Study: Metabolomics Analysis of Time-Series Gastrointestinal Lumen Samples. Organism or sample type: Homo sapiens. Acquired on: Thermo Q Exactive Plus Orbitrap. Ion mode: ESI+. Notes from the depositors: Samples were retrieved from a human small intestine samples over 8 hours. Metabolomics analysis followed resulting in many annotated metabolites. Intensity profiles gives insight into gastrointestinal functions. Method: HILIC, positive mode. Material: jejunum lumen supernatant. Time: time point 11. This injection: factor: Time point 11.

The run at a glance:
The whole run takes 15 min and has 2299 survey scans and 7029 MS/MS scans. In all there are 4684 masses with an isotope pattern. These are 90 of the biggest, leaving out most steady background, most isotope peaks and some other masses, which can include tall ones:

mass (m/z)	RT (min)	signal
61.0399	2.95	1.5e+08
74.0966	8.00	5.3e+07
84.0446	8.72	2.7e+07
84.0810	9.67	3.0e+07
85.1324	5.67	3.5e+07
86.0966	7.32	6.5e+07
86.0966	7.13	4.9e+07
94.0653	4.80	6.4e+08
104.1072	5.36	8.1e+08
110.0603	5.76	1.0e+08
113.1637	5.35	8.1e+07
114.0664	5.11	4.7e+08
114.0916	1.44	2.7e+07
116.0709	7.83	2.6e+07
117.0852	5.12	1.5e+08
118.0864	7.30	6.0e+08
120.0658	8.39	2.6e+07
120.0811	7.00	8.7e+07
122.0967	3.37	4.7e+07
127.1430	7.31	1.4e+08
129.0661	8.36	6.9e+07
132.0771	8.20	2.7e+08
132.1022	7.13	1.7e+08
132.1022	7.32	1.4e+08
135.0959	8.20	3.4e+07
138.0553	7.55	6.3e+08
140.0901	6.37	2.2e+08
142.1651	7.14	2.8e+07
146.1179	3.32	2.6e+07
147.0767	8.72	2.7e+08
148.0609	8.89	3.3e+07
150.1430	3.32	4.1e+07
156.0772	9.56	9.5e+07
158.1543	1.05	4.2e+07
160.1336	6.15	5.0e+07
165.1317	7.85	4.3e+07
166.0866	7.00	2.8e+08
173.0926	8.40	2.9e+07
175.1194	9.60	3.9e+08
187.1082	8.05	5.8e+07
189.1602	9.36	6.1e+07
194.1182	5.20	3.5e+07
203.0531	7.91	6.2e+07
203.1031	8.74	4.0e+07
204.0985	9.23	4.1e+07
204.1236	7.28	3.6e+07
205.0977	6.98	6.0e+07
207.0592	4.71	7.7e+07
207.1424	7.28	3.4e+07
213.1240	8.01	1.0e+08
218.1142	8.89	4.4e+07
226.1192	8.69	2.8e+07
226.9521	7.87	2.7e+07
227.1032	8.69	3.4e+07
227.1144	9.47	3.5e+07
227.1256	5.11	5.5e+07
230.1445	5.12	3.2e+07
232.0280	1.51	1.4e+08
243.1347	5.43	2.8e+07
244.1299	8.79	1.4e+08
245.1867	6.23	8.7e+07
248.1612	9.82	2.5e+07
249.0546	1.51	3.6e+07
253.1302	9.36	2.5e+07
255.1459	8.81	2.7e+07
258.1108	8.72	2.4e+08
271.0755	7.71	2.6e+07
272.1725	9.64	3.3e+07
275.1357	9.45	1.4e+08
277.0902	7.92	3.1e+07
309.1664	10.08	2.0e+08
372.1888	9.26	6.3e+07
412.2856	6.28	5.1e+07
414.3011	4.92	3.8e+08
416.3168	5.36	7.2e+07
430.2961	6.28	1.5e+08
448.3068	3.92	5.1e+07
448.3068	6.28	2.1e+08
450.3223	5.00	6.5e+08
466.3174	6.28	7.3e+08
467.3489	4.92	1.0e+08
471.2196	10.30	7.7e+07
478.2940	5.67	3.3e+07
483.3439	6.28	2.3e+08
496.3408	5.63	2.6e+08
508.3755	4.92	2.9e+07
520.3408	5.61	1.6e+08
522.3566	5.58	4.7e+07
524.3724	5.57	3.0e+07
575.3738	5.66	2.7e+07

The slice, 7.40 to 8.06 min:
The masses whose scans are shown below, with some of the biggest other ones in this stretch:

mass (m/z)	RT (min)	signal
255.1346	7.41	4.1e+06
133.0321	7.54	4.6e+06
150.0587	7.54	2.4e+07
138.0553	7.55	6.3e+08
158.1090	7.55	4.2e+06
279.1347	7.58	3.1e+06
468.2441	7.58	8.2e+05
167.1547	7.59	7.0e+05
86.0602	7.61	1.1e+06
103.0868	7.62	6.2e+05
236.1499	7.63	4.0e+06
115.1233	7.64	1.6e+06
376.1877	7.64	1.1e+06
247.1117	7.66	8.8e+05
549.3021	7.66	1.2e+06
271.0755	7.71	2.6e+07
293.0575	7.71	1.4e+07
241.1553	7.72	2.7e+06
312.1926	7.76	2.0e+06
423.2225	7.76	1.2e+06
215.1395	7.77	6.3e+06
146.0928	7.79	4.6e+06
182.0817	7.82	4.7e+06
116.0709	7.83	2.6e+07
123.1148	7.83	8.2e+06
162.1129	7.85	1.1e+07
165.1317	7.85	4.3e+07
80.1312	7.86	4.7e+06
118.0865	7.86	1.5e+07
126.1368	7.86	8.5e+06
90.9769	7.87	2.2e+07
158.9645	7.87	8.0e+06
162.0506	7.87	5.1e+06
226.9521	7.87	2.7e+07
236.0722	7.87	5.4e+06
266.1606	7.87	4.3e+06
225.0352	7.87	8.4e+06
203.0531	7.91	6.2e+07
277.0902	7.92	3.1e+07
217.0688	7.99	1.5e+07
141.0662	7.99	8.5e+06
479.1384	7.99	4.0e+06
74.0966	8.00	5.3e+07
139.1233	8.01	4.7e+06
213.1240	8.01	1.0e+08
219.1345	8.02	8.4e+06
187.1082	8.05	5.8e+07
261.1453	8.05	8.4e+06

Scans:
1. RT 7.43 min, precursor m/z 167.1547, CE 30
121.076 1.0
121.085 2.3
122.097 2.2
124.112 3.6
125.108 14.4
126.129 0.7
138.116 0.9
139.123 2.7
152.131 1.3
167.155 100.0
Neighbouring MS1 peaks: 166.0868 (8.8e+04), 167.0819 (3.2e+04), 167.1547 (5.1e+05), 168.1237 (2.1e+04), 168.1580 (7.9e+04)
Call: Composition C10H19N2+; not identified further. (p = 1.00).
Peaks:
  167.155: C10H19N2+ precursor
  139.123: C8H15N2+ loss of C2H4
  126.129: C8H16N+ loss of C2H3N
  125.108: C7H13N2+ loss of C3H6
  124.112: C8H14N+ loss of C2H5N
  122.097: C8H12N+ loss of C2H7N

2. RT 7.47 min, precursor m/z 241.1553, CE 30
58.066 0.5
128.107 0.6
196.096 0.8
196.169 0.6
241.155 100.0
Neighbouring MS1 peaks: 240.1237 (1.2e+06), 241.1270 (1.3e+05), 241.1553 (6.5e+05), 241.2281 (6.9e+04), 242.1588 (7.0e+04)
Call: Composition C12H21N2O3+; not identified further. (p = 0.94).
Peaks:
  241.155: C12H21N2O3+ precursor
  196.096: C10H14NO3+ loss of C2H7N
  128.107: C7H14NO+
  58.066: C3H8N+

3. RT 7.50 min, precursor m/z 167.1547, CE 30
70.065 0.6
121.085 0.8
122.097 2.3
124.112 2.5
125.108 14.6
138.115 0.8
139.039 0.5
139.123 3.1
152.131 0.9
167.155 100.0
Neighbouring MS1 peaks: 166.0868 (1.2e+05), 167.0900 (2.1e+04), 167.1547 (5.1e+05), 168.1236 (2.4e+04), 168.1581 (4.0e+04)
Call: Composition C10H19N2+; not identified further. (p = 1.00).
Peaks:
  167.155: C10H19N2+ precursor
  139.123: C8H15N2+ loss of C2H4
  125.108: C7H13N2+ loss of C3H6
  124.112: C8H14N+ loss of C2H5N
  122.097: C8H12N+ loss of C2H7N

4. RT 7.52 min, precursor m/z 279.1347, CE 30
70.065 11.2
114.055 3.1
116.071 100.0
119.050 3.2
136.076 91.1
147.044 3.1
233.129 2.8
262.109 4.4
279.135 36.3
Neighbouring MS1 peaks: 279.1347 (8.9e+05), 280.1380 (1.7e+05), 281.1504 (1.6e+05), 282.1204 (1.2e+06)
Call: tyrosyl-proline, C14H18N2O4, [M+H]+, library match (level 2). SMILES C1CCN(C(=O)C(N)Cc2ccc(O)cc2)C1C(=O)O.
Peaks:
  279.135: C14H19N2O4+ precursor
  262.109: C14H16NO4+ loss of NH3
  147.044: C9H7O2+
  136.076: C8H10NO+ tyrosine immonium
  119.050: C8H7O+
  116.071: C5H10NO2+ (piece *N1CCCC1C(=O)O)
  114.055: C5H8NO2+ (piece *N1CCCC1C(=O)O)
  70.065: C4H8N+ pyrrolinium (proline/pyrrolidine immonium)

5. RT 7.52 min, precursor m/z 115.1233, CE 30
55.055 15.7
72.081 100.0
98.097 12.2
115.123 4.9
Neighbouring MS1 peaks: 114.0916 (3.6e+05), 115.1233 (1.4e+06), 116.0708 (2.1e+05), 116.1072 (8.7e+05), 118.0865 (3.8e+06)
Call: Likely formula C6H14N2 ([M+H]+, ion C6H15N2+). (p = 0.74).
Possible structures for C6H14N2 [M+H]+ (probability):
  2,4,5-trimethylimidazolidine, CC1NC(C)C(C)N1: 0.04
  2-methyl-1,3-diazepane, CC1NCCCCN1: 0.04
  N'-ethenylbutane-1,4-diamine, C=CNCCCCN: 0.04
  2-(aziridin-1-yl)-2-methylpropan-1-amine, CC(C)(CN)N1CC1: 0.03
  none of these: 0.85
Peaks:
  115.123: C6H15N2+ precursor
  98.097: C6H12N+ loss of NH3
  72.081: C4H10N+ loss of C2H5N
  55.055: C4H7+ loss of C2H8N2

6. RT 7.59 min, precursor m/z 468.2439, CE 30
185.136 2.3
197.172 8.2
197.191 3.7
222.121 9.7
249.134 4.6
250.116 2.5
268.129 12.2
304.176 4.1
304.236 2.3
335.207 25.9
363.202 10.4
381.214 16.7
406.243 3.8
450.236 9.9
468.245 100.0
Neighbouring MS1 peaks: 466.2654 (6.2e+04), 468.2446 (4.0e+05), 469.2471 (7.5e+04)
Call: Ion formula probably C19H35N5NaO7+. (p = 0.55).
Peaks:
  468.245: C19H35N5NaO7+ precursor
  406.243: C18H33N5NaO4+ loss of CH2O3
  381.214: C18H29N4O5+
  304.236: C16H31N3NaO+
  304.176: C14H26NO6+
  197.191: C13H25O+

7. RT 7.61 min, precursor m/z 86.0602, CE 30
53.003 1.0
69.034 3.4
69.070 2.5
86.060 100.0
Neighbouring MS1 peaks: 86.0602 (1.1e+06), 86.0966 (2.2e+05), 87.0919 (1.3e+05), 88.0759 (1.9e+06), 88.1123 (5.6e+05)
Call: Composition C4H8NO+; not identified further.

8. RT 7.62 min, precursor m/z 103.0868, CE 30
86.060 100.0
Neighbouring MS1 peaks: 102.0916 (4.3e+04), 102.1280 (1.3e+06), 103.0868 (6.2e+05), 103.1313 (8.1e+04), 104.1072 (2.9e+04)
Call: [M+H]+ of C4H10N2O, probably Gabamide, NCCCC(N)=O. A better scan would help confirm this. (p = 0.74).
Possible structures for C4H10N2O [M+H]+ (probability):
  Gabamide, NCCCC(N)=O: 0.74
  none of these: 0.26
Peaks:
  86.060: C4H8NO+ loss of NH3

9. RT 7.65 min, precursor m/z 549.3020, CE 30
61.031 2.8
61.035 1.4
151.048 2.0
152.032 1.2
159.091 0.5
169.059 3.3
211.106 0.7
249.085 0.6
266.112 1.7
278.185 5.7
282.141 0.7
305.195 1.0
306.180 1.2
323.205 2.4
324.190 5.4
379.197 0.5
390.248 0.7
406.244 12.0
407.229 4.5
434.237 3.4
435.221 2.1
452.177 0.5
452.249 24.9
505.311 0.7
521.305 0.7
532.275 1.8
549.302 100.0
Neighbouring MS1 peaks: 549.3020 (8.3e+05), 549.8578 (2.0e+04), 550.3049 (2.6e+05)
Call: Ion formula probably C24H42N6NaO7+. (p = 0.83). Likely class: Polypeptides. Another ion of the same compound would help confirm this.
Peaks:
  549.302: C24H42N6NaO7+ precursor
  532.275: C24H39N5NaO7+ loss of NH3
  452.249: C19H35N5NaO6+ loss of C5H7NO
  434.237: C19H33N5NaO5+
  406.244: C18H33N5NaO4+
  324.190: C14H27N3NaO4+
  323.205: C11H27N6O5+
  306.180: C14H25N3NaO3+
  305.195: C14H26N4NaO2+
  278.185: C13H25N3NaO2+
  266.112: C10H17N3NaO4+
  169.059: C5H10N2NaO3+
  152.032: C5H7NNaO3+
  151.048: C5H8N2NaO2+

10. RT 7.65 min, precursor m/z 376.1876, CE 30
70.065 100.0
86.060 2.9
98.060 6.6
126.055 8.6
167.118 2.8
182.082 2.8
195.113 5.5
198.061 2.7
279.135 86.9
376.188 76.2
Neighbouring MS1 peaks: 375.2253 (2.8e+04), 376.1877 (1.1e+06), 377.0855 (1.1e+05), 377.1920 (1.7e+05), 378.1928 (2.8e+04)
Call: Likely Pro-Pro-Tyr, O=C(O)C(Cc1ccc(O)cc1)NC(=O)C1CCCN1C(=O)C1CCCN1 or a close isomer (C19H25N3O5, [M+H]+). (p = 0.72). Likely class: Polypeptides.
Peaks:
  376.188: C19H26N3O5+ precursor
  279.135: C14H19N2O4+ loss of C5H7NO
  195.113: C10H15N2O2+
  126.055: C6H8NO2+
  98.060: C5H8NO+
  70.065: C4H8N+

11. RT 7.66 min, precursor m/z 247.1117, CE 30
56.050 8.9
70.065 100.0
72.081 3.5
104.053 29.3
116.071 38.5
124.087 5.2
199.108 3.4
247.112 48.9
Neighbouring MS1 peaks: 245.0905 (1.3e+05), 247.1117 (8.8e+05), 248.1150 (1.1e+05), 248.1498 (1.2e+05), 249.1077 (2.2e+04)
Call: Likely Methionylproline, CSCCC(N)C(=O)N1CCCC1C(=O)O or a close isomer (C10H18N2O3S, [M+H]+). (p = 0.71). Likely class: Carboxylic acids and derivatives.
Peaks:
  247.112: C10H19N2O3S+ precursor
  116.071: C5H10NO2+
  104.053: C4H10NS+
  70.065: C4H8N+
  56.050: C3H6N+

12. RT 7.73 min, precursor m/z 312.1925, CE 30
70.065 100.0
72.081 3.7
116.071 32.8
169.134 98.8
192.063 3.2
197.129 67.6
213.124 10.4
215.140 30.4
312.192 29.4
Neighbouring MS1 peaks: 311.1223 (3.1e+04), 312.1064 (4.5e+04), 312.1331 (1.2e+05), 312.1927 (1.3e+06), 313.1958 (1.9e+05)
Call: [M+H]+ of C15H25N3O4; a weak lead is Pro-Val-Pro, CC(C)C(NC(=O)C1CCCN1)C(=O)N1CCCC1C(=O)O or something close to it. (p = 0.61). Likely class: Carboxylic acids and derivatives.
Peaks:
  312.192: C15H26N3O4+ precursor
  215.140: C10H19N2O3+ loss of C5H7NO
  213.124: C10H17N2O3+ loss of C5H9NO
  197.129: C10H17N2O2+
  169.134: C9H17N2O+
  116.071: C5H10NO2+
  70.065: C4H8N+

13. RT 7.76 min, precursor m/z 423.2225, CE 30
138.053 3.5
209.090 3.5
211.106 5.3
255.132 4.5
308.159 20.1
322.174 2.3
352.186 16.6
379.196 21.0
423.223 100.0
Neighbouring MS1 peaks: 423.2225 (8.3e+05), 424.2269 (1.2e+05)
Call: Ion formula probably C18H32N4NaO6+. (p = 0.84).
Possible structures for C18H32N4O6 [M+Na]+ (probability):
  Ala-Leu-Thr-Pro, CC(C)CC(NC(=O)C(C)N)C(=O)NC(C(=O)N1CCCC1C(=O)O)C(C)O: 0.07
  CCC(C)C(N)C(=O)NC(C(=O)NC(C)C(=O)N1CCCC1C(=O)O)C(C)O (in silico): 0.03
  none of these: 0.90
Peaks:
  423.223: C18H32N4NaO6+ precursor
  379.196: C16H28N4NaO5+ loss of C2H4O
  352.186: C15H27N3NaO5+ loss of C3H5NO
  322.174: C14H25N3NaO4+
  308.159: C13H23N3NaO4+
  255.132: C10H20N2NaO4+
  211.106: C8H16N2NaO3+
  209.090: C8H14N2NaO3+
  138.053: C5H9NNaO2+

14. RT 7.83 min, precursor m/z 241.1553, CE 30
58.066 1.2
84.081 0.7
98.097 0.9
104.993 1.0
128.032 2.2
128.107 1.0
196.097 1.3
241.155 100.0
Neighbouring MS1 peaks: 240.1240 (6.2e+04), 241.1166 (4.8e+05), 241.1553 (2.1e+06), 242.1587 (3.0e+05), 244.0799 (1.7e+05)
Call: Composition C12H21N2O3+; not identified further. A better scan would help confirm this. (p = 0.96).
Peaks:
  241.155: C12H21N2O3+ precursor
  196.097: C10H14NO3+ loss of C2H7N
  128.107: C7H14NO+
  98.097: C6H12N+
  84.081: C5H10N+
  58.066: C3H8N+

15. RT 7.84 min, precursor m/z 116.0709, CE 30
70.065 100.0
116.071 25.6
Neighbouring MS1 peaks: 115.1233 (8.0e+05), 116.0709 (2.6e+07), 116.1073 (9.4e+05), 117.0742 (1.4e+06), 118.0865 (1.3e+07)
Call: Likely Proline, O=C(O)C1CCCN1 or a close isomer (C5H9NO2, [M+H]+). (p = 0.84). Likely class: Carboxylic acids and derivatives.
Possible structures for C5H9NO2 [M+H]+ (probability):
  Proline, O=C(O)C1CCCN1: 0.43
  none of these: 0.57
Peaks:
  116.071: C5H10NO2+ precursor
  70.065: C4H8N+ loss of CH2O2

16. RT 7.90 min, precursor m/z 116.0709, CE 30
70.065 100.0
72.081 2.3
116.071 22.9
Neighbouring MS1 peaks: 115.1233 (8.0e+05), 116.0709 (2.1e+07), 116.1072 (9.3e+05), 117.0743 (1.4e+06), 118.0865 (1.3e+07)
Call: Likely Proline, O=C(O)C1CCCN1 or a close isomer (C5H9NO2, [M+H]+). (p = 0.84). Likely class: Carboxylic acids and derivatives.
Possible structures for C5H9NO2 [M+H]+ (probability):
  Proline, O=C(O)C1CCCN1: 0.43
  none of these: 0.57
Peaks:
  116.071: C5H10NO2+ precursor
  70.065: C4H8N+ loss of CH2O2

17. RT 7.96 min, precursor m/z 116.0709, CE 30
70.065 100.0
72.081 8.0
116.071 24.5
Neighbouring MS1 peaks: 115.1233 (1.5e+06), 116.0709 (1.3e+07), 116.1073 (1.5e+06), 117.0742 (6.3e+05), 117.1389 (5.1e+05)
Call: Likely Proline, O=C(O)C1CCCN1 or a close isomer (C5H9NO2, [M+H]+). (p = 0.84).
Possible structures for C5H9NO2 [M+H]+ (probability):
  Proline, O=C(O)C1CCCN1: 0.43
  none of these: 0.57
Peaks:
  116.071: C5H10NO2+ precursor
  72.081: C4H10N+ loss of CO2
  70.065: C4H8N+ loss of CH2O2

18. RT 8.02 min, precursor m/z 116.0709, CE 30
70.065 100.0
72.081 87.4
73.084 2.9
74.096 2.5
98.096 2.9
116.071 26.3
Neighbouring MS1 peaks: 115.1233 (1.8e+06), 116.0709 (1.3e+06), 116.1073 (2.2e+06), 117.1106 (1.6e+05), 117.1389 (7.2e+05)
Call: Likely Proline, O=C(O)C1CCCN1 or a close isomer (C5H9NO2, [M+H]+). (p = 0.83) Likely class: Carboxylic acids and derivatives. The spectrum may be mixed.
Possible structures for C5H9NO2 [M+H]+ (probability):
  Proline, O=C(O)C1CCCN1: 0.42
  none of these: 0.58
Peaks:
  116.071: C5H10NO2+ precursor
  72.081: C4H10N+ loss of CO2
  70.065: C4H8N+ loss of CH2O2

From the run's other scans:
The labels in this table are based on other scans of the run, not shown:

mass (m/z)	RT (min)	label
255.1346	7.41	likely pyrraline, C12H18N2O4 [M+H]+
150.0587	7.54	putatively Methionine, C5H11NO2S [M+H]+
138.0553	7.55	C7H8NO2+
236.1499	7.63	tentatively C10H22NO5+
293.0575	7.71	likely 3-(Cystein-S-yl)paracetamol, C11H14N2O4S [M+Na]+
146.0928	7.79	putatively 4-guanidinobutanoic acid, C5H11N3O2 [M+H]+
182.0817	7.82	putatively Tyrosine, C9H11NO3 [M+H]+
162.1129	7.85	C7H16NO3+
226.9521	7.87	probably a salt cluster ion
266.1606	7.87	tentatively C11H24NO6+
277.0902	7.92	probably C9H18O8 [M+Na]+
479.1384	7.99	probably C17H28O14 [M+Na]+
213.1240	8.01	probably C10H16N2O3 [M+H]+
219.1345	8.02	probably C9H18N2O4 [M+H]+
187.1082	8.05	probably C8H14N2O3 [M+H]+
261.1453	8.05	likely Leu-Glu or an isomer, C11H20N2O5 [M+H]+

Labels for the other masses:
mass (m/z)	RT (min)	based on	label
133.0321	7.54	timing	probably [M+H-NH3]+ of the molecule that gives 150.0587 (putatively Methionine)
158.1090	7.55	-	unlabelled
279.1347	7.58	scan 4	putatively tyrosyl-proline, C14H18N2O4 [M+H]+
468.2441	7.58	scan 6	tentatively C19H35N5NaO7+
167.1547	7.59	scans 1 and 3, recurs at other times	C10H19N2+ (perhaps background, or a peak's tail)
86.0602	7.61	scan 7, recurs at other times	probably C4H8NO+ (perhaps background, or a peak's tail)
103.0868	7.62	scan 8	likely Gabamide, C4H10N2O [M+H]+
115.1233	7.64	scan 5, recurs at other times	probably C6H14N2 [M+H]+ (perhaps background, or a peak's tail)
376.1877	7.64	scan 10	likely Pro-Pro-Tyr or an isomer, C19H25N3O5 [M+H]+
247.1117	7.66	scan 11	likely Methionylproline or an isomer, C10H18N2O3S [M+H]+
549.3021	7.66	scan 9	tentatively C24H42N6NaO7+
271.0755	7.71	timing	probably [M+H]+ of the molecule that gives 293.0575 (likely 3-(Cystein-S-yl)paracetamol)
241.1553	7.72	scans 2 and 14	C12H21N2O3+
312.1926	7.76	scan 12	tentatively Pro-Val-Pro or an isomer, C15H25N3O4 [M+H]+
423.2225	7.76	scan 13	tentatively C18H32N4NaO6+
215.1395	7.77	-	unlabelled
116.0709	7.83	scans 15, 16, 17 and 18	likely Proline or an isomer, C5H9NO2 [M+H]+
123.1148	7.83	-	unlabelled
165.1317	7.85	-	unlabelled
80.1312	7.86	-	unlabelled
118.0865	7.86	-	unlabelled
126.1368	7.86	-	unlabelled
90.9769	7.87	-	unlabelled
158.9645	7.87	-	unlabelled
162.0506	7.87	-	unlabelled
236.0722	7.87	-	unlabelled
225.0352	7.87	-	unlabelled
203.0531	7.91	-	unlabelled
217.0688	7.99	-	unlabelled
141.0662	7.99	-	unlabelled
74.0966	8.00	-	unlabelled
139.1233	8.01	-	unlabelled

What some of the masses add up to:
- At 7.54 min, 2 masses probably come from one molecule, putatively Methionine (C5H11NO2S): 150.0587 [M+H]+ and 133.0321 [M+H-NH3]+.
- At 7.71 min, 2 masses probably come from one molecule, likely 3-(Cystein-S-yl)paracetamol (C11H14N2O4S): 293.0575 [M+Na]+ and 271.0755 [M+H]+.